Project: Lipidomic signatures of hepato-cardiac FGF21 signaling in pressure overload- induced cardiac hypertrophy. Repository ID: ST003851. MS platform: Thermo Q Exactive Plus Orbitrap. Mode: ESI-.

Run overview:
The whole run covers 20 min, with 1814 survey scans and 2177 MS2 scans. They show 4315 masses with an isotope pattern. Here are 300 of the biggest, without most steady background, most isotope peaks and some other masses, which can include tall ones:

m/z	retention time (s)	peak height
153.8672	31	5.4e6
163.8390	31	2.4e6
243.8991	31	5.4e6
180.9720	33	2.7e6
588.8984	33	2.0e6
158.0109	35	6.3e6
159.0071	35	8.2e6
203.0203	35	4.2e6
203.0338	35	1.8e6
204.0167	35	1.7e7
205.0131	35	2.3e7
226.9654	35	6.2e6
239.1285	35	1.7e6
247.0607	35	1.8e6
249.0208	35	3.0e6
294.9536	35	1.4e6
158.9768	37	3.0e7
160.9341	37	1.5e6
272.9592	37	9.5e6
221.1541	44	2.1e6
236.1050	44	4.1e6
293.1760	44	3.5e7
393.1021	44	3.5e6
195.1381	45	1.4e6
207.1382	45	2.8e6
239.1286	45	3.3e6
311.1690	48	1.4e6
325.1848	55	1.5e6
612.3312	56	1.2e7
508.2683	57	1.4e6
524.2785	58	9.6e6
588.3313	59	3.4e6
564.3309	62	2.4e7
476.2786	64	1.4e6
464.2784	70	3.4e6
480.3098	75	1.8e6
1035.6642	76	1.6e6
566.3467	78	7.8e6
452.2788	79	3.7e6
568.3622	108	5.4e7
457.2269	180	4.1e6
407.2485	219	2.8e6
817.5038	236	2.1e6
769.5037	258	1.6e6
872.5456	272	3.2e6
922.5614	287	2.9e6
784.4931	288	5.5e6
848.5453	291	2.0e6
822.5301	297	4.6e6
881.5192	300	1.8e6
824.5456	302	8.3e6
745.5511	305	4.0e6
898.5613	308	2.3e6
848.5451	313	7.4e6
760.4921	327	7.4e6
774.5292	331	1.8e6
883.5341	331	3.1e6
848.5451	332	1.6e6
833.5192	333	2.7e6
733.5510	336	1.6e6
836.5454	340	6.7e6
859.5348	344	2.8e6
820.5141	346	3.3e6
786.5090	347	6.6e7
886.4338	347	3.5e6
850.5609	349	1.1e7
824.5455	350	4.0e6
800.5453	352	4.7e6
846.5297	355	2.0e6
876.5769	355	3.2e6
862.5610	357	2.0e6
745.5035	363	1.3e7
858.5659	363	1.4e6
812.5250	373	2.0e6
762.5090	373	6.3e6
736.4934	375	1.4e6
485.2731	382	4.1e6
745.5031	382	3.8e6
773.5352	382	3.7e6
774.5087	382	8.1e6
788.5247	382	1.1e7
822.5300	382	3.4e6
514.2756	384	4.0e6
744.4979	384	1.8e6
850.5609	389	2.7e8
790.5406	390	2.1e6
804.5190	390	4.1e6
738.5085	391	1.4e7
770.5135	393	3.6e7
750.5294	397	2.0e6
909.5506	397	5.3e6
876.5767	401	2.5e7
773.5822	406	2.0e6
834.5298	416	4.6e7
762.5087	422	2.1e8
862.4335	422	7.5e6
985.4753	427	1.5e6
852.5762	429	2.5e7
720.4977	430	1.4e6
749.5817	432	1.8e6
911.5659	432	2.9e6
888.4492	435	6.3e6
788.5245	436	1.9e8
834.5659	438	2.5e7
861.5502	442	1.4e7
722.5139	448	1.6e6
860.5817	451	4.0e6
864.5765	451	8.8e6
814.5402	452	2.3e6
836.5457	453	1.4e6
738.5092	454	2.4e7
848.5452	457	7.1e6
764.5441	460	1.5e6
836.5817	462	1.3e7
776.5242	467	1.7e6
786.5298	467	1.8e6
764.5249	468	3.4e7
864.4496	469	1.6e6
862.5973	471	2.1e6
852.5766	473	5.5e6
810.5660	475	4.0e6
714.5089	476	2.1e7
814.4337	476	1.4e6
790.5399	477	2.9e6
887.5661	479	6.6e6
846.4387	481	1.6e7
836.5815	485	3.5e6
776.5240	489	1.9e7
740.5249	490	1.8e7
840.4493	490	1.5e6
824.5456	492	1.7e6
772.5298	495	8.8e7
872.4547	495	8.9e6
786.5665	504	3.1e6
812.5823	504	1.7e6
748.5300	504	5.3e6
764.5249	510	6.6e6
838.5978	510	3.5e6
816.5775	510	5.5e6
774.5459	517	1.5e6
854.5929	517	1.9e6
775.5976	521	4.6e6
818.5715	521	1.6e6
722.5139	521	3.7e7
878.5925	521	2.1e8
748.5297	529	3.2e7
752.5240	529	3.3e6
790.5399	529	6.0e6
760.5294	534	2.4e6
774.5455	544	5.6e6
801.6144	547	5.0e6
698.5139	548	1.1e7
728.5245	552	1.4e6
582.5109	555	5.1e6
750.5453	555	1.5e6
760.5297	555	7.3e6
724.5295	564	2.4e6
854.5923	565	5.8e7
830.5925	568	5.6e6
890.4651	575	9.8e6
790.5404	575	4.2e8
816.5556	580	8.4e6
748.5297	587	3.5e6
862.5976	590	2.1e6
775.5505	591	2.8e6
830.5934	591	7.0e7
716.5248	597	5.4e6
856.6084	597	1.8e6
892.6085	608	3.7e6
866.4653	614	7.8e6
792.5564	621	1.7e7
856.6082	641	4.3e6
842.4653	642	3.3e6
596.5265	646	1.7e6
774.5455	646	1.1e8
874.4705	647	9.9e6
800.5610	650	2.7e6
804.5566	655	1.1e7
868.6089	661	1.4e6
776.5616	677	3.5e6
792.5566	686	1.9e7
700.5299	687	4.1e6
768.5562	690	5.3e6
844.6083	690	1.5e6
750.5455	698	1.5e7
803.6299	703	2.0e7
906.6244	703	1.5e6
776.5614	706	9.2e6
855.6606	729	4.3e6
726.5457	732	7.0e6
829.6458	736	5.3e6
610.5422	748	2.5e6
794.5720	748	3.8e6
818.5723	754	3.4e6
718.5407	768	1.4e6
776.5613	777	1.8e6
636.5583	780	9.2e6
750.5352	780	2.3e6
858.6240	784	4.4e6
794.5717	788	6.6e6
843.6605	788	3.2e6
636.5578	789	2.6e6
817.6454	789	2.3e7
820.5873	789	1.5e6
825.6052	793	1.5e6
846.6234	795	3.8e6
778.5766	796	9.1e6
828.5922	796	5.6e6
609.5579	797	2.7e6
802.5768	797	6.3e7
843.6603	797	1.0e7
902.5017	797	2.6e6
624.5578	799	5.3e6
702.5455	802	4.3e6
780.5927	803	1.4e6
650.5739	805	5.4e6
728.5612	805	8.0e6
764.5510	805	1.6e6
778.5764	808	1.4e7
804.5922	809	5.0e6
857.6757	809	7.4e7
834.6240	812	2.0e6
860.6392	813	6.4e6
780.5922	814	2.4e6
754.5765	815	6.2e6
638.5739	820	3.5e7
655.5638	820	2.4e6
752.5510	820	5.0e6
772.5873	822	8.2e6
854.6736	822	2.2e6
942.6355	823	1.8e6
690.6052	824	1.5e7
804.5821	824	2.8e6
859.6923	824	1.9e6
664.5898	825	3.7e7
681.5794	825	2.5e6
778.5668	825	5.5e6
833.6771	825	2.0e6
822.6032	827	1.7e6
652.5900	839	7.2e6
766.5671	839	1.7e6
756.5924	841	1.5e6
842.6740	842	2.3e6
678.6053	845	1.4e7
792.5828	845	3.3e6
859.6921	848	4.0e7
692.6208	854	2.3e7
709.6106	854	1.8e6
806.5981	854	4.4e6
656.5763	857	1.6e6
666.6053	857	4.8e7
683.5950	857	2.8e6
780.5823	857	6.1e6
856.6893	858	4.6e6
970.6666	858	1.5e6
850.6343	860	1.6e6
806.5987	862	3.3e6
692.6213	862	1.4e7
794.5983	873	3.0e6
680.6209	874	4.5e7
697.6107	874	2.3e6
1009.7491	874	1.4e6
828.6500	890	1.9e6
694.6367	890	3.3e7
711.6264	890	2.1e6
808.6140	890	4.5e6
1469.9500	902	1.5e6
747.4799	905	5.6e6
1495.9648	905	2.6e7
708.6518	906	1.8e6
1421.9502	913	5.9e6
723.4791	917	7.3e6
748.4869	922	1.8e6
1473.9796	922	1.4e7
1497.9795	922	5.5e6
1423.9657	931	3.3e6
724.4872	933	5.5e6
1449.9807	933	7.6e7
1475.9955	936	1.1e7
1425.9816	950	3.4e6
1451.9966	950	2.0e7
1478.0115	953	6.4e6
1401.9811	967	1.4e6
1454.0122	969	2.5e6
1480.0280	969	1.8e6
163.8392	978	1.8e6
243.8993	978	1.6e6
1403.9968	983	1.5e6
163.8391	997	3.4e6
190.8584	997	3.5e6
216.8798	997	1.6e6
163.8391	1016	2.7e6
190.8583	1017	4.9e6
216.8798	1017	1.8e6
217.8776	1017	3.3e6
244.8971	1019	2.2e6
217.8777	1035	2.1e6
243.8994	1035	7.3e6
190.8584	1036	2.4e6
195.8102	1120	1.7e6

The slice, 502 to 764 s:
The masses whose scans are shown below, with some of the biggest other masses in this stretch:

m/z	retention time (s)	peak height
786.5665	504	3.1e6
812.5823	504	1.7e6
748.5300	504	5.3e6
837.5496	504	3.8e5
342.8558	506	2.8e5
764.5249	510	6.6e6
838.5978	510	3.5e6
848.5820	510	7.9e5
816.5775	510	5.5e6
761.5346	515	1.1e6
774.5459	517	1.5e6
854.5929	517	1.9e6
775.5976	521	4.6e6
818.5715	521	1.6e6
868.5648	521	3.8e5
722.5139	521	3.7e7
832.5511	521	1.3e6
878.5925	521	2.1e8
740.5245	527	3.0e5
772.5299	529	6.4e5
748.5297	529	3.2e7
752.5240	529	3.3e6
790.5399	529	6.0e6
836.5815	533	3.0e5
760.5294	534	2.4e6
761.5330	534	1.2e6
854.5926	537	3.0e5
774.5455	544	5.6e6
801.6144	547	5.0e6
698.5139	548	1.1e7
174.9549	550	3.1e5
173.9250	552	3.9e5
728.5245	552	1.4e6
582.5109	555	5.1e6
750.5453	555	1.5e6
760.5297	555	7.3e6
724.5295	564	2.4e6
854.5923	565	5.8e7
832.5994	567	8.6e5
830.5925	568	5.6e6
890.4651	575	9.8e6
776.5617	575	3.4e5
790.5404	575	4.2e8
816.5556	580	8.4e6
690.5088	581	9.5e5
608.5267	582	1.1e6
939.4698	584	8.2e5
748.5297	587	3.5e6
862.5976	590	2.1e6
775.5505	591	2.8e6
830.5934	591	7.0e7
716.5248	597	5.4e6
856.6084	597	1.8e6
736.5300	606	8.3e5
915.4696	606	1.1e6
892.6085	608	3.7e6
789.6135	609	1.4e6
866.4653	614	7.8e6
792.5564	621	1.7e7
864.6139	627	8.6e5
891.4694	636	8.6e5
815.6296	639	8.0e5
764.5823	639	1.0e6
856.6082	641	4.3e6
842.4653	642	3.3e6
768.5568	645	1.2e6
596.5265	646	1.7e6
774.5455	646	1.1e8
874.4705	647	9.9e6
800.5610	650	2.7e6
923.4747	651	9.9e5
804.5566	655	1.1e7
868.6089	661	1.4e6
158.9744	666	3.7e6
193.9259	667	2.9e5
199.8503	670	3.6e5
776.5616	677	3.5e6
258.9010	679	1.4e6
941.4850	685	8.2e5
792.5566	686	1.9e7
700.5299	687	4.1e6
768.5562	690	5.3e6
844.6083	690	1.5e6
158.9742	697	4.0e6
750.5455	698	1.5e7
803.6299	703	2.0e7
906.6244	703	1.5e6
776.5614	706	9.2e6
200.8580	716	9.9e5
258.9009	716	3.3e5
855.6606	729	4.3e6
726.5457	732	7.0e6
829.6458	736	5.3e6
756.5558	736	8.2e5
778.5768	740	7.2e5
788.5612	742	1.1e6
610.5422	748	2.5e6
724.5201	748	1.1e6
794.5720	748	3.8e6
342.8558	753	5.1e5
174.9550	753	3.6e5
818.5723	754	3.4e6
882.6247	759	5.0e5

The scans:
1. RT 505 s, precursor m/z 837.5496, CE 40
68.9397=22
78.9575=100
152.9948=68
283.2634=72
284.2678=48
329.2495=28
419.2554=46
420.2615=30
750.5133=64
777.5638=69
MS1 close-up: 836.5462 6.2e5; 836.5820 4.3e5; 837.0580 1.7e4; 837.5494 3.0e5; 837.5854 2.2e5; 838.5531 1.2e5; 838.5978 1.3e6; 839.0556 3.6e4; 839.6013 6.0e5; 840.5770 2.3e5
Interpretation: The ion is C46H79NO10P-. The selected precursor is its M+1 isotope peak.

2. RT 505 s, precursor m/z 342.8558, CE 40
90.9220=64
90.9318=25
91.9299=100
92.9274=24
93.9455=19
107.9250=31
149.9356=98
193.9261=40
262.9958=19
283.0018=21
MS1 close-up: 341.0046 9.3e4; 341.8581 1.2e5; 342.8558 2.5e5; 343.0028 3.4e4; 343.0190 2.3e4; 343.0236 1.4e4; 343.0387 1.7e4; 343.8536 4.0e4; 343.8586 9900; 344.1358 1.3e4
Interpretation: Likely inorganic or metal-containing ion.

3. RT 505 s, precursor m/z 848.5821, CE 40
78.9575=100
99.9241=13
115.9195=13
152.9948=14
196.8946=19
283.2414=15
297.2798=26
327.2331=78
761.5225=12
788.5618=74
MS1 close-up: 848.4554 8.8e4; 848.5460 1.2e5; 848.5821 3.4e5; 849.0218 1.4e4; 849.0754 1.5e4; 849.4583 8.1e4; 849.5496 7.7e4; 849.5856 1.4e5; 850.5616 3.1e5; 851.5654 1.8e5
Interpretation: The ion is C48H83NO9P-.

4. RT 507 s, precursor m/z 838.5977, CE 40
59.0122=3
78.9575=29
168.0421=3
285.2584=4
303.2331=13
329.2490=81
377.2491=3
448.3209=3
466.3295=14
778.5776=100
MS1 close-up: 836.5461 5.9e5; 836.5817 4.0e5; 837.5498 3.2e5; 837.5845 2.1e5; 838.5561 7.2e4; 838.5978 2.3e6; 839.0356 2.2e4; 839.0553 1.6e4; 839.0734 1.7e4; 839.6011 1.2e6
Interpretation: The ion is C47H85NO9P-.

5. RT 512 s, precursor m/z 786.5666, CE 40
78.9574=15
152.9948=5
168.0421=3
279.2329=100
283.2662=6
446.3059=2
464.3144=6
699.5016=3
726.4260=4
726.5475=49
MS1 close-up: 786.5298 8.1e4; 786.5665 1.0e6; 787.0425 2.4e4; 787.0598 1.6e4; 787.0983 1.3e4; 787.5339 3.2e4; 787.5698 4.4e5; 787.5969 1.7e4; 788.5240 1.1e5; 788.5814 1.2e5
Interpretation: Tentative composition C43H81NO9P-. The call may need more than this one scan.
Fragment ions: 464.3144: C23H47NO6P-; 279.2329: C18H31O2-; 152.9948: C3H6O5P-

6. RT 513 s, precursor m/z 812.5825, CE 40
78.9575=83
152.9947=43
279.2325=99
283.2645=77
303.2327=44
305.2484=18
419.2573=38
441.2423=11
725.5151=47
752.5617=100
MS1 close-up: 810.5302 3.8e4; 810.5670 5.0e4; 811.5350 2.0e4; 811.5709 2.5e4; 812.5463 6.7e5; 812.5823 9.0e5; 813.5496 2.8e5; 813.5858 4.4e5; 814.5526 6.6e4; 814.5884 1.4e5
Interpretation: Tentative composition C45H83NO9P-. Likely class: Glycerophospholipids.
Fragment ions: 725.5151: C44H72NO5P-•; 441.2423: C30H33O3-; 305.2484: C20H33O2-; 303.2327: C20H31O2-; 283.2645: C18H35O2-; 279.2325: C18H31O2-; 152.9947: C3H6O5P-

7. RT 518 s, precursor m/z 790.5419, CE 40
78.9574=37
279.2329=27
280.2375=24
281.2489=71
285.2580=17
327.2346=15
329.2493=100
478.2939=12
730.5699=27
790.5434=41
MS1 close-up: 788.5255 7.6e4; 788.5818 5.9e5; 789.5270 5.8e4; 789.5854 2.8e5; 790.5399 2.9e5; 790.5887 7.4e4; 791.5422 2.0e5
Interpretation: Likely formula C45H78NO8P ([M-H]-, ion C45H77NO8P-). Likely class: Glycerophospholipids.
Fragment ions: 790.5434: precursor; 478.2939: C23H45NO7P-; 285.2580: C21H33-; 281.2489: C18H33O2-; 279.2329: C18H31O2-

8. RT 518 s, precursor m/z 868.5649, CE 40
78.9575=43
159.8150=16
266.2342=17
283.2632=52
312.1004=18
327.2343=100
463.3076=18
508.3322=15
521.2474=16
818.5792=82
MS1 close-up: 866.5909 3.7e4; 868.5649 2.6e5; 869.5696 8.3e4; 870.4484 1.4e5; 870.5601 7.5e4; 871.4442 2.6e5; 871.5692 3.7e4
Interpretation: Tentative composition C48H84ClNO8P-.

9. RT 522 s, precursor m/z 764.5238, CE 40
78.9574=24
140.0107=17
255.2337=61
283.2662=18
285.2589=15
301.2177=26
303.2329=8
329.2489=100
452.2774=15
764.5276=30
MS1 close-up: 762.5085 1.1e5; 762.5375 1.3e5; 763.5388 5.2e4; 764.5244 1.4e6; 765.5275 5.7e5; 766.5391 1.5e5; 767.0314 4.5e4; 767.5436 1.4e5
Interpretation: The fragments point to phosphatidylethanolamine: PE 16:0_22:5, C43H76NO8P, [M-H]-.
Fragment ions: 764.5276: precursor; 452.2774: C21H43NO7P-; 329.2489: C22H33O2-; 303.2329: C20H31O2-; 301.2177: C20H29O2-; 285.2589: C21H33-; 140.0107: C2H7NO4P-

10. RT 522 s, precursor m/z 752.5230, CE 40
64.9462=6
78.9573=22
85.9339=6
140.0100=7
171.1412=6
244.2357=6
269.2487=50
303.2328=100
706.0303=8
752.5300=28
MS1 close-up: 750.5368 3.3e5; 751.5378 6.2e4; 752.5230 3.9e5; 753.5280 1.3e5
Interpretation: Likely formula C42H76NO8P ([M-H]-, ion C42H75NO8P-). Likely class: Glycerophospholipids. A better scan would help confirm this.
Fragment ions: 752.5300: precursor; 303.2328: C20H31O2-; 269.2487: C17H33O2-

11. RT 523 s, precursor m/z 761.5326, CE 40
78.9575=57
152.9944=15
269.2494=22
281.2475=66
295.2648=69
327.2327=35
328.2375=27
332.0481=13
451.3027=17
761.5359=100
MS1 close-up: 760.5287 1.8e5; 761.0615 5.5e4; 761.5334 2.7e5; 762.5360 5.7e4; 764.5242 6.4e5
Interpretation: PG 17:0_18:1, C41H79O10P, [M-H]-; phosphatidylglycerol (or its isomer BMP) by its class-specific fragments.
Fragment ions: 761.5359: precursor; 327.2327: C22H31O2-; 281.2475: C18H33O2-

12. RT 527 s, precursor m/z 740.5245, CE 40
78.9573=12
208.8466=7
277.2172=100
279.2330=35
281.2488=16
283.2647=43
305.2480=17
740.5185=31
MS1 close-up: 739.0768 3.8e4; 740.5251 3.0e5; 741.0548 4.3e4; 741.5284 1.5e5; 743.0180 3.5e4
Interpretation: Likely formula C41H76NO8P ([M-H]-, ion C41H75NO8P-). Likely class: Glycerophospholipids.
Fragment ions: 740.5185: precursor; 305.2480: C20H33O2-; 283.2647: C18H35O2-; 281.2488: C18H33O2-; 279.2330: C18H31O2-; 277.2172: C18H29O2-

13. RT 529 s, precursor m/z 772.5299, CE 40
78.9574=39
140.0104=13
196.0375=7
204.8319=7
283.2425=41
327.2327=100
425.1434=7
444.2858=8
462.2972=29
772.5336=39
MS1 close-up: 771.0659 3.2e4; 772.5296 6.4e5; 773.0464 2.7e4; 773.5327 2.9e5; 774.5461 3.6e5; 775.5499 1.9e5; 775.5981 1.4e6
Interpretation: Likely formula C45H76NO7P ([M-H]-, ion C45H75NO7P-). Likely class: Glycerophospholipids.
Fragment ions: 772.5336: precursor; 462.2972: C23H45NO6P-; 327.2327: C22H31O2-; 283.2425: C21H31-; 196.0375: C5H11NO5P-; 140.0104: C6H4O4-•

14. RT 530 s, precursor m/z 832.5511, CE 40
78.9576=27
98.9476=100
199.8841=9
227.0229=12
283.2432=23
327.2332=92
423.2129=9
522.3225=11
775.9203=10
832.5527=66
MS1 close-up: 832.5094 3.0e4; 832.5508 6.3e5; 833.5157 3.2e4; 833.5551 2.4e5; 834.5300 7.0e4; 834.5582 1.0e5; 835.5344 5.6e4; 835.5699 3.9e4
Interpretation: Tentative composition C47H79NO9P-.
Fragment ions: 832.5527: precursor; 522.3225: C32H44NO5-; 327.2332: C22H31O2-; 283.2432: C21H31-

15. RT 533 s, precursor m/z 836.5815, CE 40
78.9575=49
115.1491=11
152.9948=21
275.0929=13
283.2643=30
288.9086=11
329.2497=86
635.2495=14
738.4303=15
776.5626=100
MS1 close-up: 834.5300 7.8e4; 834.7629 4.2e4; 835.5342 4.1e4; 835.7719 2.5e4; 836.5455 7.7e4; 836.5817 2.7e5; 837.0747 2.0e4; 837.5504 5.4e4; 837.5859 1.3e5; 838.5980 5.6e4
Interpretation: Tentative composition C47H83NO9P-.

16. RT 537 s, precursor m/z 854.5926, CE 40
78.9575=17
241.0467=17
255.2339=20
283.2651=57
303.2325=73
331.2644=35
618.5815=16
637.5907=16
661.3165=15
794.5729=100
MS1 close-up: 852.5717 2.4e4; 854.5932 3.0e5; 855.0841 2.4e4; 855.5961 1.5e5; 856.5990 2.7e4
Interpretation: PC 38:4, C46H84NO8P, [M+HCOO]-; phosphatidylcholine by its class-specific fragments.
Fragment ions: 637.5907: C44H77O2-; 618.5815: C40H76NO3-; 331.2644: C22H35O2-; 303.2325: C20H31O2-

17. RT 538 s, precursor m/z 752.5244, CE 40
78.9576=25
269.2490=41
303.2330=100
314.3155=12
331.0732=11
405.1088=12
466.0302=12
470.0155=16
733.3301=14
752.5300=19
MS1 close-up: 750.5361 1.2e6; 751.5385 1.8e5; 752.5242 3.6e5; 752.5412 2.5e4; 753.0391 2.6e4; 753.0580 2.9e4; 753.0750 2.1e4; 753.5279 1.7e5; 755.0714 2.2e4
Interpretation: Likely formula C42H76NO8P ([M-H]-, ion C42H75NO8P-). Likely class: Glycerophospholipids.
Fragment ions: 752.5300: precursor; 331.0732: C17H16O5P-; 303.2330: C20H31O2-; 269.2490: C17H33O2-

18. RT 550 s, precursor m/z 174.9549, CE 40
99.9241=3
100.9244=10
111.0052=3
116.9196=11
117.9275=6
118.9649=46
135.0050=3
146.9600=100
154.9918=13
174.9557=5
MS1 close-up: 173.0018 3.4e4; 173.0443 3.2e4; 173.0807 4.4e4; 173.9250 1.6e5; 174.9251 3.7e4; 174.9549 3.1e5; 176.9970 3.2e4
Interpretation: Likely inorganic or metal-containing ion.

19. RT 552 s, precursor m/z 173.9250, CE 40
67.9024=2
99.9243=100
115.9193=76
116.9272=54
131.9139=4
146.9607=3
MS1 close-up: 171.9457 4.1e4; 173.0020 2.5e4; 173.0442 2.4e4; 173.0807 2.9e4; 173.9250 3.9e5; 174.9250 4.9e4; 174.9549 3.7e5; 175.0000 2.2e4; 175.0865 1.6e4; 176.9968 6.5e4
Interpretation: Likely metal adduct ion.

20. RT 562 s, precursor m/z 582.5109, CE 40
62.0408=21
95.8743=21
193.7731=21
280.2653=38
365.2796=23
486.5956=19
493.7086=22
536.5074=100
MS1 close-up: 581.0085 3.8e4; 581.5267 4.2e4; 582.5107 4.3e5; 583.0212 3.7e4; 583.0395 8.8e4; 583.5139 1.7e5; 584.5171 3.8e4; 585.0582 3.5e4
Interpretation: The ion is C35H68NO5-.

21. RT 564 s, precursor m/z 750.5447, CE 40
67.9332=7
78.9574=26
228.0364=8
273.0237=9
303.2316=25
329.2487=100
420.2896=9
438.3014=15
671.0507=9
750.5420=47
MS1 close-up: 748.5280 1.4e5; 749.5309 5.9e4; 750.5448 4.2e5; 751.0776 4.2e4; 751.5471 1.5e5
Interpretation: Tentative composition C43H77NO7P-. A better scan would help confirm this.
Fragment ions: 750.5420: precursor; 329.2487: C22H33O2-; 303.2316: C20H31O2-

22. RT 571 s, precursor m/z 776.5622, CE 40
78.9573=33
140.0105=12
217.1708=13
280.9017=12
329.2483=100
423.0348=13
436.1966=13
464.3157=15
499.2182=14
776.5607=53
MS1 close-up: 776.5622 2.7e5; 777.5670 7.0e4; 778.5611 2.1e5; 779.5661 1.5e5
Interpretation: Tentative composition C45H79NO7P-. A better scan would help confirm this.

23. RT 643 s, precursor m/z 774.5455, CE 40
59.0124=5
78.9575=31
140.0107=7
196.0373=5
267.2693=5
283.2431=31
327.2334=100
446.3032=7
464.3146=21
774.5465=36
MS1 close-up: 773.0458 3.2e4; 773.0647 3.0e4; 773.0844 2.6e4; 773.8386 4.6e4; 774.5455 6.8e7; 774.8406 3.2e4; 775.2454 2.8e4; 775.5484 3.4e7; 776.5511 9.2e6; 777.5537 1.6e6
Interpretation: Tentatively the lipid PE O-40:7 (C45H78NO7P, [M-H]-).
Fragment ions: 774.5465: precursor; 464.3146: C23H47NO6P-; 446.3032: C23H45NO5P-; 327.2334: C22H31O2-; 283.2431: C21H31-; 267.2693: C18H35O-; 196.0373: C5H11NO5P-; 140.0107: C2H7NO4P-

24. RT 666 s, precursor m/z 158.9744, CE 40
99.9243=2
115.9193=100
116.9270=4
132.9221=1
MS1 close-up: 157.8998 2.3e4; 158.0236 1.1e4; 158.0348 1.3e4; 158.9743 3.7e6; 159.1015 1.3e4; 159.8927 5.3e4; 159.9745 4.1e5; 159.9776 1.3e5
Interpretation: Likely inorganic or metal-containing ion.

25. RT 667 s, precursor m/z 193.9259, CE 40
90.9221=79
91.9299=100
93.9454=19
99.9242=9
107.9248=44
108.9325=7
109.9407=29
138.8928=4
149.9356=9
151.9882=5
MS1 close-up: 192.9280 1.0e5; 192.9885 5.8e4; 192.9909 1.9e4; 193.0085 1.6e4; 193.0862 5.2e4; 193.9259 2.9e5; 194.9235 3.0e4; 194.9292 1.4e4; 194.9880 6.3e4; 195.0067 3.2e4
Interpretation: Likely inorganic or metal-containing ion.

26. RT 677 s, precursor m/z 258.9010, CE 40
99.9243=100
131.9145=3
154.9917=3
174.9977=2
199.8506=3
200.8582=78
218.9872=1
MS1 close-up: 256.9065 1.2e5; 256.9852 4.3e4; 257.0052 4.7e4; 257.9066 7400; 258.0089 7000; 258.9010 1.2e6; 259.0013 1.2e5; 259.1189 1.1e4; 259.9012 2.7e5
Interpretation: Likely inorganic or metal-containing ion.

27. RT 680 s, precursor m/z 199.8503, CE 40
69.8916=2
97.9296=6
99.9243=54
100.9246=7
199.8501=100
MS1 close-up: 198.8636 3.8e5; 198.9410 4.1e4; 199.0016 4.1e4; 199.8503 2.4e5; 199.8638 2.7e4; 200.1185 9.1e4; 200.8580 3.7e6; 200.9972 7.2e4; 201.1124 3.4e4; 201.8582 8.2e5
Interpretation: Likely inorganic or metal-containing ion.

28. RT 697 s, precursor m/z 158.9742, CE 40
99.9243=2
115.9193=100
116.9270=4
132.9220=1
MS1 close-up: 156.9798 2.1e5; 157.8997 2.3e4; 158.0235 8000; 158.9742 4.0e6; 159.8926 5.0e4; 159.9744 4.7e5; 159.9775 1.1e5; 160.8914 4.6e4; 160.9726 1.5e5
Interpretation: Likely inorganic or metal-containing ion.

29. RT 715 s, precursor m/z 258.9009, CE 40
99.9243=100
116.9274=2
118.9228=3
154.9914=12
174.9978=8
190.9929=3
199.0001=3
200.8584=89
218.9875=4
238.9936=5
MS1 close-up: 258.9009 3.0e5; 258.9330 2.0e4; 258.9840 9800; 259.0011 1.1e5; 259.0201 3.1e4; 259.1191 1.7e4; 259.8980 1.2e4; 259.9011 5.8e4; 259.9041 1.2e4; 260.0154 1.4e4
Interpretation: Likely inorganic or metal-containing ion.

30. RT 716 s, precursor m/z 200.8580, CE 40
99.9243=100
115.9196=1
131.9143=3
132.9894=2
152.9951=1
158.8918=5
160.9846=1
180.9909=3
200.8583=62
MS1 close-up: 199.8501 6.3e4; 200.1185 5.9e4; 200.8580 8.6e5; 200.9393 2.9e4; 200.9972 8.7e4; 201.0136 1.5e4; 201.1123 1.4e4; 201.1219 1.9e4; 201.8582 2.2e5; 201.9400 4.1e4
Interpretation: Likely inorganic or metal-containing ion.

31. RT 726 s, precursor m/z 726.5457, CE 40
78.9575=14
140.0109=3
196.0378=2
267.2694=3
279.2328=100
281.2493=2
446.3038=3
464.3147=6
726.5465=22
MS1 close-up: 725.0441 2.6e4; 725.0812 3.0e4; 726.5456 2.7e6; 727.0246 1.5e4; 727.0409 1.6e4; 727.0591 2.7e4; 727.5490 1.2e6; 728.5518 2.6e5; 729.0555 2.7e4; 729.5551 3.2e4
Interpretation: Likely formula C41H78NO7P ([M-H]-, ion C41H77NO7P-). Likely class: Glycerophospholipids.
Fragment ions: 726.5465: precursor; 464.3147: C23H47NO6P-; 279.2328: C18H31O2-

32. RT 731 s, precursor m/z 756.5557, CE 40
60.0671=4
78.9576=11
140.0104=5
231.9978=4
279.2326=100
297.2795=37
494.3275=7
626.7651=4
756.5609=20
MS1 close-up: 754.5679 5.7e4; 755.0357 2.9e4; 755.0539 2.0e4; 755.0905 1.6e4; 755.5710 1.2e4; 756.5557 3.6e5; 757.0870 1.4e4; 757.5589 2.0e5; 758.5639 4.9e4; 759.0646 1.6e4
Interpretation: The fragments point to phosphatidylethanolamine: PE 18:2_19:0, C42H80NO8P, [M-H]-. Double-bond positions are not determined.
Fragment ions: 756.5609: precursor; 297.2795: C19H37O2-; 279.2326: C18H31O2-

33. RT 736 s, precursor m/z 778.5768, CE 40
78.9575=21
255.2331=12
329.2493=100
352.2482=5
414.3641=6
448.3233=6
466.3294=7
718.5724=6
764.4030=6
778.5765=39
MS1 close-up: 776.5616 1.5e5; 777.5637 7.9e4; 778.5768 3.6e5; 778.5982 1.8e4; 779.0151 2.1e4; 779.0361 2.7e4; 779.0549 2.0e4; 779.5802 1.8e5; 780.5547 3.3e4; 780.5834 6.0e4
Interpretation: Tentative composition C45H81NO7P-.
Fragment ions: 778.5765: precursor; 466.3294: C23H49NO6P-; 352.2482: C20H34NO4-; 255.2331: C16H31O2-

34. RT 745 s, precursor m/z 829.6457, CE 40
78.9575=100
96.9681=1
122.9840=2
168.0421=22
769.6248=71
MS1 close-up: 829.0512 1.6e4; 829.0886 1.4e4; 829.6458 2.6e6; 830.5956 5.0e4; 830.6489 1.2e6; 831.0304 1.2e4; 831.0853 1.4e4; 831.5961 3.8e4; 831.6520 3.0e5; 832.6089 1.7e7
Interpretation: sphingomyelin; SM 40:2;O2; C45H89N2O6P; [M+HCOO]-. Sum composition; the individual chains are not resolved.
Fragment ions: 168.0421: C4H11NO4P-

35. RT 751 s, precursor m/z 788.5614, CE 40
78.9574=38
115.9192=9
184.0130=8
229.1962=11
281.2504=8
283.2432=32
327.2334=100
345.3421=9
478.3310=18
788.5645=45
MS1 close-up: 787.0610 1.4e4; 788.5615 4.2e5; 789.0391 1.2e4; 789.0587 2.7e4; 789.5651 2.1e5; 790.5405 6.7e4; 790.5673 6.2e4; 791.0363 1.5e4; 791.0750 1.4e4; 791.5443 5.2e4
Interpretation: Likely formula C46H80NO7P ([M-H]-, ion C46H79NO7P-).
Fragment ions: 788.5645: precursor; 327.2334: C22H31O2-; 283.2432: C21H31-; 229.1962: C17H25-

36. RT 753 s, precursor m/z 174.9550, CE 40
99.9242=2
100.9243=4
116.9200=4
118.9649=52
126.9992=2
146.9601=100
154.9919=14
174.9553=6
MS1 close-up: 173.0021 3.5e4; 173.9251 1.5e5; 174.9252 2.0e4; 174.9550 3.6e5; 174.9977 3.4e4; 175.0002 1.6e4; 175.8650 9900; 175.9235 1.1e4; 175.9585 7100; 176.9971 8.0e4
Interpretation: Likely inorganic or metal-containing ion.

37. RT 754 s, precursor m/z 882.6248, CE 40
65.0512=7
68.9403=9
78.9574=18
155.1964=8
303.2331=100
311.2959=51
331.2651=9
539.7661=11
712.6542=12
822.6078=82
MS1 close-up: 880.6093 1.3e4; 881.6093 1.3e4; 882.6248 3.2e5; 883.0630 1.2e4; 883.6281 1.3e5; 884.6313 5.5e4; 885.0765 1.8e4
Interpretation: [M+HCOO]- of PC 40:4, C48H88NO8P.
Fragment ions: 311.2959: C20H39O2-; 303.2331: C20H31O2-

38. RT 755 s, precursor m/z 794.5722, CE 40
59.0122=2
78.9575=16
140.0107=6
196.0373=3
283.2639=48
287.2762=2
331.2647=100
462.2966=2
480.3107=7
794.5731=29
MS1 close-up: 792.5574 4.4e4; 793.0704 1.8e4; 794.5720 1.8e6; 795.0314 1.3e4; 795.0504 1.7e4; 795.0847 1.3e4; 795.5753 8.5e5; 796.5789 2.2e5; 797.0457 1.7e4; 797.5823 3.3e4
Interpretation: Level 3: PE 18:0_22:4 | C45H82NO8P | [M-H]-.
Fragment ions: 794.5731: precursor; 283.2639: C18H35O2-; 140.0107: C2H7NO4P-

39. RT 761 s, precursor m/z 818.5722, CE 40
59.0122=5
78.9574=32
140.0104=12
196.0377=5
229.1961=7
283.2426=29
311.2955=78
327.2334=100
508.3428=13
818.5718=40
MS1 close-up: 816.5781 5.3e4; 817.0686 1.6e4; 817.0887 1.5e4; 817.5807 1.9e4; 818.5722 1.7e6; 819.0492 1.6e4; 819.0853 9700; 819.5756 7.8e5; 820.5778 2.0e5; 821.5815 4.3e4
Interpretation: phosphatidylethanolamine; PE 20:0_22:6; C47H82NO8P; [M-H]-.
Fragment ions: 818.5718: precursor; 508.3428: C32H46NO4-; 327.2334: C22H31O2-; 311.2955: C20H39O2-; 283.2426: C21H31-; 229.1961: C17H25-; 196.0377: C5H11NO5P-; 140.0104: C6H4O4-•

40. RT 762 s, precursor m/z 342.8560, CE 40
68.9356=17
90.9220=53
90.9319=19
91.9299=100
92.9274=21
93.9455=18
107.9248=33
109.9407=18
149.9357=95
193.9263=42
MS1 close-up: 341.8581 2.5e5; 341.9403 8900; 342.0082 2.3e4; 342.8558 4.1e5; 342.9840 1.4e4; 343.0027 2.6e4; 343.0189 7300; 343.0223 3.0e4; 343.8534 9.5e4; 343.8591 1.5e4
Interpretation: Likely inorganic or metal-containing ion.

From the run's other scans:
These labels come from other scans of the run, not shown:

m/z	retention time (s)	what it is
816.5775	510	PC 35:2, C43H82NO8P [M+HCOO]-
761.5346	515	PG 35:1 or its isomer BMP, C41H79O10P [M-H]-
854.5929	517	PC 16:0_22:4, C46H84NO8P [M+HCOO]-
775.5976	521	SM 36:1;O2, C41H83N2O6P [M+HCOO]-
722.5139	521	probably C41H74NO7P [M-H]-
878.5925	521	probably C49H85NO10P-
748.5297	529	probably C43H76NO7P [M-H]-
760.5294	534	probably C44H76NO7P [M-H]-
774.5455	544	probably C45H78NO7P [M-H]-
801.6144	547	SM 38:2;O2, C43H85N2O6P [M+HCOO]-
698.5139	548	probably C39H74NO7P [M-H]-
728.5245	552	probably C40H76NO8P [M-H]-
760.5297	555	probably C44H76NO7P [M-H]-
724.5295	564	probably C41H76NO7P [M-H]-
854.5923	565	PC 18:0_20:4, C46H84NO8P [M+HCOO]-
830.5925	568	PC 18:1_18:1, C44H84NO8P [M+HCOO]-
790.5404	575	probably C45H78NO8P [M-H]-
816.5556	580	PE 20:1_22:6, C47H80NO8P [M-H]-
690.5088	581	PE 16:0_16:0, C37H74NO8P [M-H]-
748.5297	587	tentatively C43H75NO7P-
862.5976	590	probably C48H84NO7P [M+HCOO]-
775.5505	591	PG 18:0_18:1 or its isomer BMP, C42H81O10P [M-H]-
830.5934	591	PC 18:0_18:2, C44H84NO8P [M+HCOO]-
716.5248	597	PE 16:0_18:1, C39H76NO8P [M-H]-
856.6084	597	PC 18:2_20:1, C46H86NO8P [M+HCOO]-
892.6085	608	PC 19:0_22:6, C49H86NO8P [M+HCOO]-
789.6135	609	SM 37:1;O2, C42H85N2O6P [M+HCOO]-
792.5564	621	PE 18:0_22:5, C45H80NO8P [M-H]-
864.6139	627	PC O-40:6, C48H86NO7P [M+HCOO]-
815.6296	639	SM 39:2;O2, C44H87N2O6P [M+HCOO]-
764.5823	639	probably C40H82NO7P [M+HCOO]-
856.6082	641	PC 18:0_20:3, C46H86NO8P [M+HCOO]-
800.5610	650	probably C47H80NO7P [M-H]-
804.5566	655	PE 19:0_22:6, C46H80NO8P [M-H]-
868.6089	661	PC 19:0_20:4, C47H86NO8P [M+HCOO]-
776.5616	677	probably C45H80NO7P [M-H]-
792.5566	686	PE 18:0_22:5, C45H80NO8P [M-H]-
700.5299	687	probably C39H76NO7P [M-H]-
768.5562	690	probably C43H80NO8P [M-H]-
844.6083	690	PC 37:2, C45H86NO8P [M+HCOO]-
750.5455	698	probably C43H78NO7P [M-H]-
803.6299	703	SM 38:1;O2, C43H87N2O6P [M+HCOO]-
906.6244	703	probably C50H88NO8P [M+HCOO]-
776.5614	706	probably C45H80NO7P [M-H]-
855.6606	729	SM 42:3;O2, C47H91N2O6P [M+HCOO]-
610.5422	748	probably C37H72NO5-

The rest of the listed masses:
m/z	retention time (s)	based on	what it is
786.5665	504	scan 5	tentatively C43H81NO9P-
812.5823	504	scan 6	tentatively C45H83NO9P-
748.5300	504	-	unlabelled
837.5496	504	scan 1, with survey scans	probably an isotope peak of 836.5460
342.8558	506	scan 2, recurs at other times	probably an inorganic or metal-containing ion (perhaps background, or a peak's tail)
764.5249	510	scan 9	PE 16:0_22:5, C43H76NO8P [M-H]-
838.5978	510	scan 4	probably C47H85NO9P-
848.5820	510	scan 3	probably C48H83NO9P-
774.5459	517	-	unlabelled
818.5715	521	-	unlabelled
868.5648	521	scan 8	tentatively C48H84ClNO8P-
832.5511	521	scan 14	tentatively C47H79NO9P-
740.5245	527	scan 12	probably C41H76NO8P [M-H]-
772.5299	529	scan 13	probably C45H76NO7P [M-H]-
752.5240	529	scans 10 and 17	probably C42H76NO8P [M-H]-
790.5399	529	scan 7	probably C45H78NO8P [M-H]-
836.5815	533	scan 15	tentatively C47H83NO9P-
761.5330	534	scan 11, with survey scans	probably an isotope peak of 760.5294, and not the ion that its scan alone suggests
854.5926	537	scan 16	PC 38:4, C46H84NO8P [M+HCOO]-
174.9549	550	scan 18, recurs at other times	probably an inorganic or metal-containing ion (perhaps background, or a peak's tail)
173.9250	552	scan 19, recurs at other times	probably a metal adduct ion (perhaps background, or a peak's tail)
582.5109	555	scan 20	probably C35H68NO5-
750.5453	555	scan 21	tentatively C43H77NO7P-
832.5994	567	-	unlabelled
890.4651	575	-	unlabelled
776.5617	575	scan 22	tentatively C45H79NO7P-
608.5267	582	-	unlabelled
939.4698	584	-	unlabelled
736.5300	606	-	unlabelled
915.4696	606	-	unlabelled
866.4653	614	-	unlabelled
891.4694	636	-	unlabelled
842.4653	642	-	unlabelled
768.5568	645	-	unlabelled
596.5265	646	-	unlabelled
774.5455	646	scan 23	tentatively PE O-40:7, C45H78NO7P [M-H]-
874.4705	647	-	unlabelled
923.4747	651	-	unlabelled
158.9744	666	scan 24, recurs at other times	probably an inorganic or metal-containing ion (perhaps background, or a peak's tail)
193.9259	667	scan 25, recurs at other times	probably an inorganic or metal-containing ion (perhaps background, or a peak's tail)
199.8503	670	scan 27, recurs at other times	probably an inorganic or metal-containing ion (perhaps background, or a peak's tail)
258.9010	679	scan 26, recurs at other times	probably an inorganic or metal-containing ion (perhaps background, or a peak's tail)
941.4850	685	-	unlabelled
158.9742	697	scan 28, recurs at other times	probably an inorganic or metal-containing ion (perhaps background, or a peak's tail)
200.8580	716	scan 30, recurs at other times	probably an inorganic or metal-containing ion (perhaps background, or a peak's tail)
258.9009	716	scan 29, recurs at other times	probably an inorganic or metal-containing ion (perhaps background, or a peak's tail)
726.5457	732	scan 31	probably C41H78NO7P [M-H]-
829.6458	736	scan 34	SM 40:2;O2, C45H89N2O6P [M+HCOO]-
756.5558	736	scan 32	PE 18:2_19:0, C42H80NO8P [M-H]-
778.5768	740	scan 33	tentatively C45H81NO7P-
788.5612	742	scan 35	probably C46H80NO7P [M-H]-
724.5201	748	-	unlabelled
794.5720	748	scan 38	PE 18:0_22:4, C45H82NO8P [M-H]-
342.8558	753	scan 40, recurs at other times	probably an inorganic or metal-containing ion (perhaps background, or a peak's tail)
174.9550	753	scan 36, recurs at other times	probably an inorganic or metal-containing ion (perhaps background, or a peak's tail)
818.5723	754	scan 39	PE 20:0_22:6, C47H82NO8P [M-H]-
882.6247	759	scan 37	PC 40:4, C48H88NO8P [M+HCOO]-